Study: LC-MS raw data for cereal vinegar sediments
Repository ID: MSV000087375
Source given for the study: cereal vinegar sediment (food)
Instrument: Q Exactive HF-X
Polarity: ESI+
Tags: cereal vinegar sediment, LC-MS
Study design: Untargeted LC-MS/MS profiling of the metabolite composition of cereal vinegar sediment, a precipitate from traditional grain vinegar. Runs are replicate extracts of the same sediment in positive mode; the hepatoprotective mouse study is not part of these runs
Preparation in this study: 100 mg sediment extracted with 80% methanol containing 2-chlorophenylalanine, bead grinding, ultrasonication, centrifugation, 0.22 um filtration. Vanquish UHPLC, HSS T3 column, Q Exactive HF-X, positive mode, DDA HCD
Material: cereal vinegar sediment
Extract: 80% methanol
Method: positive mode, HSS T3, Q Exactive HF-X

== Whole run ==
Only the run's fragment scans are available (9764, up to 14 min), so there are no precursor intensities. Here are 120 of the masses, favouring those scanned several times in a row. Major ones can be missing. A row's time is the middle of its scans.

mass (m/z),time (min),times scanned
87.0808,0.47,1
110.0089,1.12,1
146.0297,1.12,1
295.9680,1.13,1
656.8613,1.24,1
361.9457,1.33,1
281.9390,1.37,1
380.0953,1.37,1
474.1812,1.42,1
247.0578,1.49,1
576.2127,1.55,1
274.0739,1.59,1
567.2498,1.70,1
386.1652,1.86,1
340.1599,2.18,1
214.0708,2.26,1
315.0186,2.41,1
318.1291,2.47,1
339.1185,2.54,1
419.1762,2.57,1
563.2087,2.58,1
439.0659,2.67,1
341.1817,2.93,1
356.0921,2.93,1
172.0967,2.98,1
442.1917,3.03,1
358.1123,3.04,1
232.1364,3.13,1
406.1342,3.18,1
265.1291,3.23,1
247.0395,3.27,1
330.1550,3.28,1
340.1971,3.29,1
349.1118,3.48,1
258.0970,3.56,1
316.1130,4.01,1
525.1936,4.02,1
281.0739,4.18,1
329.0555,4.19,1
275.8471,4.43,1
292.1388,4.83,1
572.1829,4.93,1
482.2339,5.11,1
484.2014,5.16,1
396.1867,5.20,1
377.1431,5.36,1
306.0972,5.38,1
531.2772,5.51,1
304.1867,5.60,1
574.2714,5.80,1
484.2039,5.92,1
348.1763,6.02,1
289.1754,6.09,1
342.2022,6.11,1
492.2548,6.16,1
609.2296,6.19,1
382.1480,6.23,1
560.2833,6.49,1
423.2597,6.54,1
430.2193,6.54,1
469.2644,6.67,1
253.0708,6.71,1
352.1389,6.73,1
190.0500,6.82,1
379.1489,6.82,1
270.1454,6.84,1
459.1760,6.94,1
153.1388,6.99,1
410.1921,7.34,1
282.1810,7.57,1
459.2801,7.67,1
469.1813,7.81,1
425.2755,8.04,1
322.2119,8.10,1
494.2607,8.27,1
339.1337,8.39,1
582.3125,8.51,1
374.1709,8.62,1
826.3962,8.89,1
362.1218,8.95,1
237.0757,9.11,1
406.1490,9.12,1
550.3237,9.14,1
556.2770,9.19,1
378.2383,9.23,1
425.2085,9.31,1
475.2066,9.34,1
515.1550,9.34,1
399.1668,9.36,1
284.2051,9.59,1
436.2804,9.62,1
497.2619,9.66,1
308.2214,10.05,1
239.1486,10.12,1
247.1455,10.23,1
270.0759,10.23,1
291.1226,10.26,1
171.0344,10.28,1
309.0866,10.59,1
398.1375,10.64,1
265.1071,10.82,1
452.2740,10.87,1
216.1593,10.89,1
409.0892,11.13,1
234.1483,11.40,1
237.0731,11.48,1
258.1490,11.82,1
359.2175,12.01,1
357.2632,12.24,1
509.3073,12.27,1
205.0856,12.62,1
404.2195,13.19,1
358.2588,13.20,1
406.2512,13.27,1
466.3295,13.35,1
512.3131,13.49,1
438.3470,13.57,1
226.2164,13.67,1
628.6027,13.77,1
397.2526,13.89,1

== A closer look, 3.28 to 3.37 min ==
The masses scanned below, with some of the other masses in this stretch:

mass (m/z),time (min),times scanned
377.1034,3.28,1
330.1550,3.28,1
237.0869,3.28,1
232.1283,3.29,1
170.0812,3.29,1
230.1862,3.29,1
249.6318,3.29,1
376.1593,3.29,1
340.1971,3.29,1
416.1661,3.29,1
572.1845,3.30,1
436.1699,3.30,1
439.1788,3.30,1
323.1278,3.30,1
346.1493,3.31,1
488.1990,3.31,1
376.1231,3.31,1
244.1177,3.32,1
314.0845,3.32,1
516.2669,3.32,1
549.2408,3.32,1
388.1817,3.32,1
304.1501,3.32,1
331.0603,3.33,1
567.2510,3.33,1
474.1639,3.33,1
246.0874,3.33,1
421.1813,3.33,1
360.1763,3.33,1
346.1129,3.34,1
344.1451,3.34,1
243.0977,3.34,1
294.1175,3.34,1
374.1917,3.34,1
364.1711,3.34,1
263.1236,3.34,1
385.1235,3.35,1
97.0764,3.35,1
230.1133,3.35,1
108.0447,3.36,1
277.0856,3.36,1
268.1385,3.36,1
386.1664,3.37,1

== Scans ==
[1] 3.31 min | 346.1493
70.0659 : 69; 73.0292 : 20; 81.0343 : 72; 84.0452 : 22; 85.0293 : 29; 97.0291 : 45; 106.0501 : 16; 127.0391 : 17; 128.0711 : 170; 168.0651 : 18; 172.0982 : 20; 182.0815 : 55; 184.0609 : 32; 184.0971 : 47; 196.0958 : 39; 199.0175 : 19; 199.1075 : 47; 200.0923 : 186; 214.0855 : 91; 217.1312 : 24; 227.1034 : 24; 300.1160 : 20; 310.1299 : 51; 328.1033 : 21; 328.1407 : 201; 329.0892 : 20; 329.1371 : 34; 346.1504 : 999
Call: Best ion formula, uncertain: C15H24NO8+. Confidence 0.84.
Fragment ions: m/z 346.1504 C15H24NO8+ (precursor); m/z 328.1407 C15H22NO7+ (loss of H2O); m/z 310.1299 C15H20NO6+ (loss of 2 H2O); m/z 214.0855 C10H14O5+•; m/z 200.0923 C9H14NO4+; m/z 184.0971 C9H14NO3+; m/z 184.0609 C8H10NO4+; m/z 182.0815 C9H12NO3+; m/z 172.0982 C8H14NO3+; m/z 128.0711 C6H10NO2+; m/z 127.0391 C6H7O3+; m/z 106.0501 C3H8NO3+; m/z 97.0291 C5H5O2+; m/z 85.0293 C4H5O2+; m/z 84.0452 C4H6NO+; m/z 81.0343 C5H5O+; m/z 73.0292 C3H5O2+; m/z 70.0659 C4H8N+

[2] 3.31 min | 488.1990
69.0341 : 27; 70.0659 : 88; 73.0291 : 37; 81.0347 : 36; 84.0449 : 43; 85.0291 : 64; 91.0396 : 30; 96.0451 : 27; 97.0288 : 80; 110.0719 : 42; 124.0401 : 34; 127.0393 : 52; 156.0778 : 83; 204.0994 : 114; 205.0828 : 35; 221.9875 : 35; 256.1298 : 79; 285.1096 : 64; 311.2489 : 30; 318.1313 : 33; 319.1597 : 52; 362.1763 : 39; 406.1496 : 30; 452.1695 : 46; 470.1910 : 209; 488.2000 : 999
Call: Neutral losses: H2O to 470.1910. By mass alone: 156.0778 C6H10N3O2+, 127.0393 C6H7O3+, 124.0401 C6H6NO2+, 110.0719 C5H8N3+, 97.0288 C5H5O2+, 96.0451 C5H6NO+, 91.0396 C3H7O3+, 85.0291 C4H5O2+, 84.0449 C4H6NO+, 73.0291 C3H5O2+, 70.0659 C4H8N+, 69.0341 C4H5O+. Possible markers: 110.0719 (histidine immonium), 84.0449 (glutamate or glutamine fragment), 70.0659 (proline immonium).

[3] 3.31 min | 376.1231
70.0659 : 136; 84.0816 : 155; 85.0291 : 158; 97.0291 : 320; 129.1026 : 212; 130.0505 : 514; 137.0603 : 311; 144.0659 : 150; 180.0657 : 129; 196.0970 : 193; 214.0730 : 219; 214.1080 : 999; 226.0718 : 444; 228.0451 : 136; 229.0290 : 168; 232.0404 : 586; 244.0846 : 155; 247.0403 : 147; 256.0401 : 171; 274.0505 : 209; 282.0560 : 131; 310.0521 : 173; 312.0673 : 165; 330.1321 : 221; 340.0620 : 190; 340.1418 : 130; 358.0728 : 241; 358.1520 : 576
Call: By mass alone: 144.0659 C6H10NO3+, 130.0505 C5H8NO3+, 129.1026 C6H13N2O+, 97.0291 C5H5O2+, 85.0291 C4H5O2+, 84.0816 C5H10N+, 70.0659 C4H8N+. Possible markers: 84.0816 (lysine or pipecolate immonium).

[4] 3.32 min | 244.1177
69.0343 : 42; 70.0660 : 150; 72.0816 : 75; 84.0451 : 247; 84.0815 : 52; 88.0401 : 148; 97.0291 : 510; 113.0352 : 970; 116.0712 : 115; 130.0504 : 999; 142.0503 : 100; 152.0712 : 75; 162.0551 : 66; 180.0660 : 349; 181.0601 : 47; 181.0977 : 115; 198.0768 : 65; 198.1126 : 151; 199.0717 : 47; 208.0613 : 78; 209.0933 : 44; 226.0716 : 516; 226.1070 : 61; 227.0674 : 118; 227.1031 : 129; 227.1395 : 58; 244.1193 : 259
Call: Best ion formula, uncertain: C11H18NO5+. A better scan would help confirm this. Confidence 0.82.
Fragment ions: m/z 244.1193 C11H18NO5+ (precursor); m/z 198.1126 C10H16NO3+ (loss of CH2O2); m/z 198.0768 C9H12NO4+ (loss of C2H6O); m/z 180.0660 C9H10NO3+; m/z 162.0551 C9H8NO2+; m/z 152.0712 C8H10NO2+ (loss of C3H8O3); m/z 142.0503 C6H8NO3+; m/z 130.0504 C5H8NO3+; m/z 116.0712 C5H10NO2+; m/z 97.0291 C5H5O2+; m/z 88.0401 C3H6NO2+; m/z 84.0815 C5H10N+; m/z 84.0451 C4H6NO+; m/z 72.0816 C4H10N+; m/z 70.0660 C4H8N+; m/z 69.0343 C4H5O+

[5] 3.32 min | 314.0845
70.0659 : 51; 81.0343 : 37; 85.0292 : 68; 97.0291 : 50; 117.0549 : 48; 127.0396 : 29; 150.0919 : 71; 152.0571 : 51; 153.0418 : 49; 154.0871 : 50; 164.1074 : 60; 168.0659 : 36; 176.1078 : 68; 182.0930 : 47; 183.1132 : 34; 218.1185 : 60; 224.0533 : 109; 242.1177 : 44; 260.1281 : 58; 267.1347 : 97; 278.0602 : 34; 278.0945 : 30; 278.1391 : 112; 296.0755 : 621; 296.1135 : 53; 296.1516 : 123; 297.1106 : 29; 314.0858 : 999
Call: The ion is C11H17NNaO8+. This ion alone may not settle the call. Confidence 0.97.
Fragment ions: m/z 314.0858 C11H17NNaO8+ (precursor); m/z 296.0755 C11H15NNaO7+ (loss of H2O); m/z 224.0533 C8H11NNaO5+ (loss of C3H6O3); m/z 168.0659 C8H10NO3+; m/z 154.0871 C8H12NO2+; m/z 150.0919 C9H12NO+; m/z 127.0396 C6H7O3+; m/z 117.0549 C5H9O3+; m/z 97.0291 C5H5O2+; m/z 85.0292 C4H5O2+; m/z 81.0343 C5H5O+; m/z 70.0659 C4H8N+

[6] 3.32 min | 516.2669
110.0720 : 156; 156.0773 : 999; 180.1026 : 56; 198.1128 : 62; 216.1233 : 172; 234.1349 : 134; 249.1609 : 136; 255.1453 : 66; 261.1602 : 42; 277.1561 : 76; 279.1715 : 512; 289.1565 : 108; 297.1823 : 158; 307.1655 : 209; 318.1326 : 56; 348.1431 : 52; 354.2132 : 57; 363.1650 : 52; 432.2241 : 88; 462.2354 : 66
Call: By mass alone: 156.0773 C6H10N3O2+, 110.0720 C5H8N3+. Possible markers: 110.0720 (histidine immonium).

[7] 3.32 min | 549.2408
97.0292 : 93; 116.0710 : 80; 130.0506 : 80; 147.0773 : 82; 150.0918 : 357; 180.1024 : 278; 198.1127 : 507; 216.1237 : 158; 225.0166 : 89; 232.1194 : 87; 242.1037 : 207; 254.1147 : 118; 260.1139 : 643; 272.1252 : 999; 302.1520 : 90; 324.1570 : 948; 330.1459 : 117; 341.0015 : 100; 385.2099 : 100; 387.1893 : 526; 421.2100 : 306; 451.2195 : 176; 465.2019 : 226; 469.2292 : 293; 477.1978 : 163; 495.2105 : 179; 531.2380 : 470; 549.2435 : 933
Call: Neutral losses: 3 H2O to 495.2105, C6H10O5 to 387.1893. By mass alone: 150.0918 C9H12NO+, 147.0773 C5H11N2O3+, 130.0506 C5H8NO3+, 116.0710 C5H10NO2+, 97.0292 C5H5O2+.

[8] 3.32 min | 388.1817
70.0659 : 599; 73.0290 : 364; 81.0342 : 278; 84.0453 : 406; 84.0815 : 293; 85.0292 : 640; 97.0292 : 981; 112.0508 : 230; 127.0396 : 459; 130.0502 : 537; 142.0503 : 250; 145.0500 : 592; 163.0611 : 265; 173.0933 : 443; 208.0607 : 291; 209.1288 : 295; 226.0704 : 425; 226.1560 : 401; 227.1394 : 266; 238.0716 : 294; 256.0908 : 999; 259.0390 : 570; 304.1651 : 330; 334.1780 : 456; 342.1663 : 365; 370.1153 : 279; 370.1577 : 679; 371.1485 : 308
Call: By mass alone: 173.0933 C7H13N2O3+, 163.0611 C6H11O5+, 142.0503 C6H8NO3+, 130.0502 C5H8NO3+, 127.0396 C6H7O3+, 112.0508 C4H6N3O+, 97.0292 C5H5O2+, 85.0292 C4H5O2+, 84.0815 C5H10N+, 84.0453 C4H6NO+, 81.0342 C5H5O+, 73.0290 C3H5O2+, 70.0659 C4H8N+. Possible markers: 163.0611 (hexose oxonium), 84.0815 (lysine or pipecolate immonium), 84.0453 (glutamate or glutamine fragment).

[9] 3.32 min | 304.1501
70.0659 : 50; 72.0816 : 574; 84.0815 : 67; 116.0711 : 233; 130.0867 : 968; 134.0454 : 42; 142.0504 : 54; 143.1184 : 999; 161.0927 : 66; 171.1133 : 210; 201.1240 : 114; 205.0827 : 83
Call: Likely formula C12H21N3O6 ([M+H]+, ion C12H22N3O6+). Confidence 0.99.
Fragment ions: m/z 205.0827 C7H13N2O5+ (loss of C5H9NO); m/z 201.1240 C9H17N2O3+; m/z 171.1133 C8H15N2O2+; m/z 161.0927 C6H13N2O3+; m/z 143.1184 C7H15N2O+; m/z 142.0504 C6H8NO3+; m/z 134.0454 C4H8NO4+; m/z 130.0867 C6H12NO2+; m/z 116.0711 C5H10NO2+; m/z 84.0815 C5H10N+; m/z 72.0816 C4H10N+; m/z 70.0659 C4H8N+

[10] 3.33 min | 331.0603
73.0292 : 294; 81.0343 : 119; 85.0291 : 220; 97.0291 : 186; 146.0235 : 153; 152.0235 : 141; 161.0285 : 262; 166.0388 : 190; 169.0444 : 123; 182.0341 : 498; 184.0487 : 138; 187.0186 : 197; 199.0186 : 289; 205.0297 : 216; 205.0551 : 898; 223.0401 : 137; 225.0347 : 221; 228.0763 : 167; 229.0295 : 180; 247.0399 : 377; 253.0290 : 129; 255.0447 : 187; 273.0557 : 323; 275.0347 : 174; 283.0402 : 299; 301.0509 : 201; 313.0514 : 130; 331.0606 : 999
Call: Likely calcium adduct ion: CaC14H15N2O5+. Confidence 0.56.

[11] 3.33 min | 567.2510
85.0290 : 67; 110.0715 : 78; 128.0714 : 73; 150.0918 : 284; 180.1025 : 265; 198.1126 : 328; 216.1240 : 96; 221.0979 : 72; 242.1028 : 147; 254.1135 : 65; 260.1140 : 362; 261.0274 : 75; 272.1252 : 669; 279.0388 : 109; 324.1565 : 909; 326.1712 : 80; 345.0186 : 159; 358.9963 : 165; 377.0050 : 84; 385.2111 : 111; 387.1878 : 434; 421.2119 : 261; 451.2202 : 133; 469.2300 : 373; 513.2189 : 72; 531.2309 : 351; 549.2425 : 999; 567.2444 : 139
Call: Neutral losses: H2O to 549.2425. By mass alone: 150.0918 C9H12NO+, 128.0714 C6H10NO2+, 110.0715 C5H8N3+, 85.0290 C4H5O2+.

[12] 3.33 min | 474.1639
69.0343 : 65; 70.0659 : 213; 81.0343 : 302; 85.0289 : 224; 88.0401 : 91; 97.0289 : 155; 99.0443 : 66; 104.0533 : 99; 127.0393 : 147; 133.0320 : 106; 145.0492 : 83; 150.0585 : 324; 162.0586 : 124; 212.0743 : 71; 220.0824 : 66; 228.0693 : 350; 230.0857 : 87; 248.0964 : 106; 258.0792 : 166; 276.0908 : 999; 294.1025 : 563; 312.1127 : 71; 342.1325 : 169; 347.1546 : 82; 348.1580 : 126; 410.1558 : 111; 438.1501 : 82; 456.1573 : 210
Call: Likely formula C17H31NO12S ([M+H]+, ion C17H32NO12S+). Confidence 0.87.
Fragment ions: m/z 347.1546 C16H27O6S+; m/z 342.1325 C16H22O8+•; m/z 312.1127 C11H22NO7S+; m/z 294.1025 C11H20NO6S+; m/z 276.0908 C11H18NO5S+; m/z 248.0964 C10H18NO4S+; m/z 230.0857 C10H16NO3S+; m/z 228.0693 C10H14NO3S+; m/z 220.0824 C8H14NO6+; m/z 212.0743 C10H14NO2S+; m/z 162.0586 C6H12NO2S+; m/z 150.0585 C5H12NO2S+; m/z 145.0492 C6H9O4+; m/z 133.0320 C5H9O2S+; m/z 127.0393 C6H7O3+; m/z 104.0533 C4H10NS+; m/z 99.0443 C5H7O2+; m/z 97.0289 C5H5O2+; m/z 88.0401 C3H6NO2+; m/z 85.0289 C4H5O2+; m/z 81.0343 C5H5O+; m/z 70.0659 C4H8N+; m/z 69.0343 C4H5O+

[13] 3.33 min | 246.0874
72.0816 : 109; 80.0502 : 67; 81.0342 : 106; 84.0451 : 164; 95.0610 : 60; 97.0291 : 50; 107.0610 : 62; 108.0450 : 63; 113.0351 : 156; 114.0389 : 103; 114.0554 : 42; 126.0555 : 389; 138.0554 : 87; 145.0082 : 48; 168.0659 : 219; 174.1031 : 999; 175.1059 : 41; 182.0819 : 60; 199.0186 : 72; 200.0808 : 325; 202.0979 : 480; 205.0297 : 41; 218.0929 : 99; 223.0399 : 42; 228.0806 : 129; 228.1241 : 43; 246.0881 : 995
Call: Best ion formula, uncertain: C12H12N3O3+. Confidence 0.72.
Fragment ions: m/z 246.0881 C12H12N3O3+ (precursor); m/z 218.0929 C11H12N3O2+ (loss of CO); m/z 202.0979 C11H12N3O+ (loss of CO2); m/z 174.1031 C10H12N3+ (loss of C2O3); m/z 168.0659 C8H10NO3+ (loss of C4H2N2); m/z 138.0554 C7H8NO2+; m/z 126.0555 C6H8NO2+; m/z 114.0554 C5H8NO2+; m/z 113.0351 C4H5N2O2+; m/z 108.0450 C6H6NO+; m/z 107.0610 C6H7N2+; m/z 97.0291 C5H5O2+; m/z 95.0610 C5H7N2+; m/z 84.0451 C4H6NO+; m/z 81.0342 C5H5O+; m/z 80.0502 C5H6N+

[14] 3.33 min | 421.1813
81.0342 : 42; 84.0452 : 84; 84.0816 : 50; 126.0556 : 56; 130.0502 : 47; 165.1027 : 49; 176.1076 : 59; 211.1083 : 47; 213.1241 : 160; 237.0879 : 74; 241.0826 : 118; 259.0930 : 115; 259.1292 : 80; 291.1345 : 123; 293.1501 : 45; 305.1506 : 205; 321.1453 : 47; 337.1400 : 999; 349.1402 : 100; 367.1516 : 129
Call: Likely formula C17H28N2O10 ([M+H]+, ion C17H29N2O10+). Confidence 0.85.
Fragment ions: m/z 367.1516 C17H23N2O7+ (loss of 3 H2O); m/z 349.1402 C17H21N2O6+; m/z 337.1400 C16H21N2O6+; m/z 321.1453 C16H21N2O5+; m/z 305.1506 C16H21N2O4+; m/z 293.1501 C15H21N2O4+; m/z 291.1345 C15H19N2O4+; m/z 259.1292 C11H19N2O5+; m/z 259.0930 C10H15N2O6+; m/z 241.0826 C10H13N2O5+; m/z 213.1241 C10H17N2O3+; m/z 211.1083 C10H15N2O3+; m/z 176.1076 C11H14NO+; m/z 165.1027 C9H13N2O+; m/z 130.0502 C5H8NO3+; m/z 126.0556 C6H8NO2+; m/z 84.0816 C5H10N+; m/z 84.0452 C4H6NO+; m/z 81.0342 C5H5O+

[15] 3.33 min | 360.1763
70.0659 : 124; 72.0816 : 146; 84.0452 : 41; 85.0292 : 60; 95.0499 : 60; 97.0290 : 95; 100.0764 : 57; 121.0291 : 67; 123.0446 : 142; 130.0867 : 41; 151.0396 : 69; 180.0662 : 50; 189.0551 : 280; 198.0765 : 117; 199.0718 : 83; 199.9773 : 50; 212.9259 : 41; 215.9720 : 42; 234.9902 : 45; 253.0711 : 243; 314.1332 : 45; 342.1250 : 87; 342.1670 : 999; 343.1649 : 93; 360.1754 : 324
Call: Best formula C15H25N3O7 as [M+H]+; not identified further.
Fragment ions: m/z 360.1754 C15H26N3O7+ (precursor); m/z 342.1670 C15H24N3O6+ (loss of H2O); m/z 253.0711 C12H13O6+; m/z 199.0718 C8H11N2O4+; m/z 198.0765 C9H12NO4+; m/z 189.0551 C11H9O3+; m/z 180.0662 C9H10NO3+; m/z 151.0396 C8H7O3+; m/z 130.0867 C6H12NO2+; m/z 123.0446 C7H7O2+; m/z 121.0291 C7H5O2+; m/z 100.0764 C5H10NO+; m/z 97.0290 C5H5O2+; m/z 95.0499 C6H7O+; m/z 85.0292 C4H5O2+; m/z 84.0452 C4H6NO+; m/z 72.0816 C4H10N+; m/z 70.0659 C4H8N+

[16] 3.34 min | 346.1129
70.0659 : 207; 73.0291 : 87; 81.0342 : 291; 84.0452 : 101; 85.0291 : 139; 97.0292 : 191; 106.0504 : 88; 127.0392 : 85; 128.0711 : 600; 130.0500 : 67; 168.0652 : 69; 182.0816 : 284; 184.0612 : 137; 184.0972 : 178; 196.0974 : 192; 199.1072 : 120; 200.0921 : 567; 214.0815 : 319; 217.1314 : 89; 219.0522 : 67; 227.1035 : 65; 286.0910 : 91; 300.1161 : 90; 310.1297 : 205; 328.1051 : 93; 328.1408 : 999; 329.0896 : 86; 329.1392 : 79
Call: Neutral losses: C6H10O5 to 184.0612. By mass alone: 130.0500 C5H8NO3+, 128.0711 C6H10NO2+, 127.0392 C6H7O3+, 106.0504 C3H8NO3+, 97.0292 C5H5O2+, 85.0291 C4H5O2+, 84.0452 C4H6NO+, 81.0342 C5H5O+, 73.0291 C3H5O2+, 70.0659 C4H8N+. Possible markers: 70.0659 (proline immonium).

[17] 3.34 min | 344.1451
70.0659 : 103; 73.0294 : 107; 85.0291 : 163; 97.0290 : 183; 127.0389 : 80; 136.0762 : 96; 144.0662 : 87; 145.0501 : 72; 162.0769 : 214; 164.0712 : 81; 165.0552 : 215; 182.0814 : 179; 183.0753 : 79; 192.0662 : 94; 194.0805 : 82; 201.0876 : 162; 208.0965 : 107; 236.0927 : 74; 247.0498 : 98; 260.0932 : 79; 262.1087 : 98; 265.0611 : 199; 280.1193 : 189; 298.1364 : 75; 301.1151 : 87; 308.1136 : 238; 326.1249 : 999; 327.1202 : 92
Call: By mass alone: 162.0769 C6H12NO4+, 145.0501 C6H9O4+, 144.0662 C6H10NO3+, 136.0762 C8H10NO+, 97.0290 C5H5O2+, 85.0291 C4H5O2+, 70.0659 C4H8N+.

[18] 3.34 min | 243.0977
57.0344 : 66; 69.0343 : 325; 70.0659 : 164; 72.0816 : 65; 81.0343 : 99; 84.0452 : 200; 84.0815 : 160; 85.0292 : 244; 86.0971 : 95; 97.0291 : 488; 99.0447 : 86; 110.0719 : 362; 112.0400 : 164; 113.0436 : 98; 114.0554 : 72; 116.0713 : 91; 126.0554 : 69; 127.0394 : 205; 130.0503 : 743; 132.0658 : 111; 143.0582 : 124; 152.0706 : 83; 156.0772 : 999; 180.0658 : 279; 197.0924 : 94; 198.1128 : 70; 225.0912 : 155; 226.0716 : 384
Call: Likely formula C10H14N2O5 ([M+H]+, ion C10H15N2O5+). Confidence 0.82.
Fragment ions: m/z 226.0716 C10H12NO5+ (loss of NH3); m/z 197.0924 C9H13N2O3+ (loss of CH2O2); m/z 180.0658 C9H10NO3+ (loss of CH5NO2); m/z 152.0706 C8H10NO2+ (loss of C2H5NO3); m/z 132.0658 C5H10NO3+; m/z 130.0503 C5H8NO3+; m/z 127.0394 C6H7O3+; m/z 126.0554 C6H8NO2+; m/z 116.0713 C5H10NO2+; m/z 114.0554 C5H8NO2+; m/z 112.0400 C5H6NO2+; m/z 99.0447 C5H7O2+; m/z 97.0291 C5H5O2+; m/z 86.0971 C5H12N+; m/z 85.0292 C4H5O2+; m/z 84.0815 C5H10N+; m/z 84.0452 C4H6NO+; m/z 81.0343 C5H5O+; m/z 72.0816 C4H10N+; m/z 70.0659 C4H8N+; m/z 69.0343 C4H5O+; m/z 57.0344 C3H5O+

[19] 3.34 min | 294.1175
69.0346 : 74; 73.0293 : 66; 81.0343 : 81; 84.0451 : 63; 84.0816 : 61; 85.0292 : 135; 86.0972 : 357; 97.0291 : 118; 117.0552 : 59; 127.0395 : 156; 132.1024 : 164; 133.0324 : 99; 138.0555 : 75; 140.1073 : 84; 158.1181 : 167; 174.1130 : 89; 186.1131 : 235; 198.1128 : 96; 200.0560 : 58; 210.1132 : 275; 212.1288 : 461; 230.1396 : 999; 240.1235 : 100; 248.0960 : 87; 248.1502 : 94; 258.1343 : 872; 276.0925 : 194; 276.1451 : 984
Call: Best ion formula, uncertain: C11H20NO8+.

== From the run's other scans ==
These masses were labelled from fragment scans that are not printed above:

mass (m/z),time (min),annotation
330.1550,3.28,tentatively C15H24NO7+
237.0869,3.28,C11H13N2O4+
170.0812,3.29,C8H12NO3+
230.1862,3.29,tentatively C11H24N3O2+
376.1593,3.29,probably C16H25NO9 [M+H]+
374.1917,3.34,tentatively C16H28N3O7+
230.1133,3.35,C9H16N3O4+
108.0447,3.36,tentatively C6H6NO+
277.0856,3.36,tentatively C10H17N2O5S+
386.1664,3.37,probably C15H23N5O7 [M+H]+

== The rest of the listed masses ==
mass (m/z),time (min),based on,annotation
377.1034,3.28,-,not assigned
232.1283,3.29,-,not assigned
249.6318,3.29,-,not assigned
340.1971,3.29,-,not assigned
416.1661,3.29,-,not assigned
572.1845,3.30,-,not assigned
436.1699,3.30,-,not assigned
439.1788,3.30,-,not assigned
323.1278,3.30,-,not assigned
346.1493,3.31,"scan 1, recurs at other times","tentatively C15H24NO8+ (perhaps background, or a peak's tail)"
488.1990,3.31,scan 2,not assigned
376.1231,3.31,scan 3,not assigned
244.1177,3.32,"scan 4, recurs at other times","tentatively C11H18NO5+ (perhaps background, or a peak's tail)"
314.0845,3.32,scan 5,probably C11H17NNaO8+
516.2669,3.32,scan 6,not assigned
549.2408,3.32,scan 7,not assigned
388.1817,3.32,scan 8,not assigned
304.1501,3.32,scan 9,probably C12H21N3O6 [M+H]+
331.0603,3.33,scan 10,probably a calcium adduct ion
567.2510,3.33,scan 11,not assigned
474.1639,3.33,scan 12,probably C17H31NO12S [M+H]+
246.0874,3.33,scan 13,tentatively C12H12N3O3+
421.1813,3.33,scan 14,probably C17H28N2O10 [M+H]+
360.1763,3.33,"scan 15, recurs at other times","probably C15H25N3O7 [M+H]+ (perhaps background, or a peak's tail)"
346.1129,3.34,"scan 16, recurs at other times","not assigned (perhaps background, or a peak's tail)"
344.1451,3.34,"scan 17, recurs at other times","not assigned (perhaps background, or a peak's tail)"
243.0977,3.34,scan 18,probably C10H14N2O5 [M+H]+
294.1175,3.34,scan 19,tentatively C11H20NO8+
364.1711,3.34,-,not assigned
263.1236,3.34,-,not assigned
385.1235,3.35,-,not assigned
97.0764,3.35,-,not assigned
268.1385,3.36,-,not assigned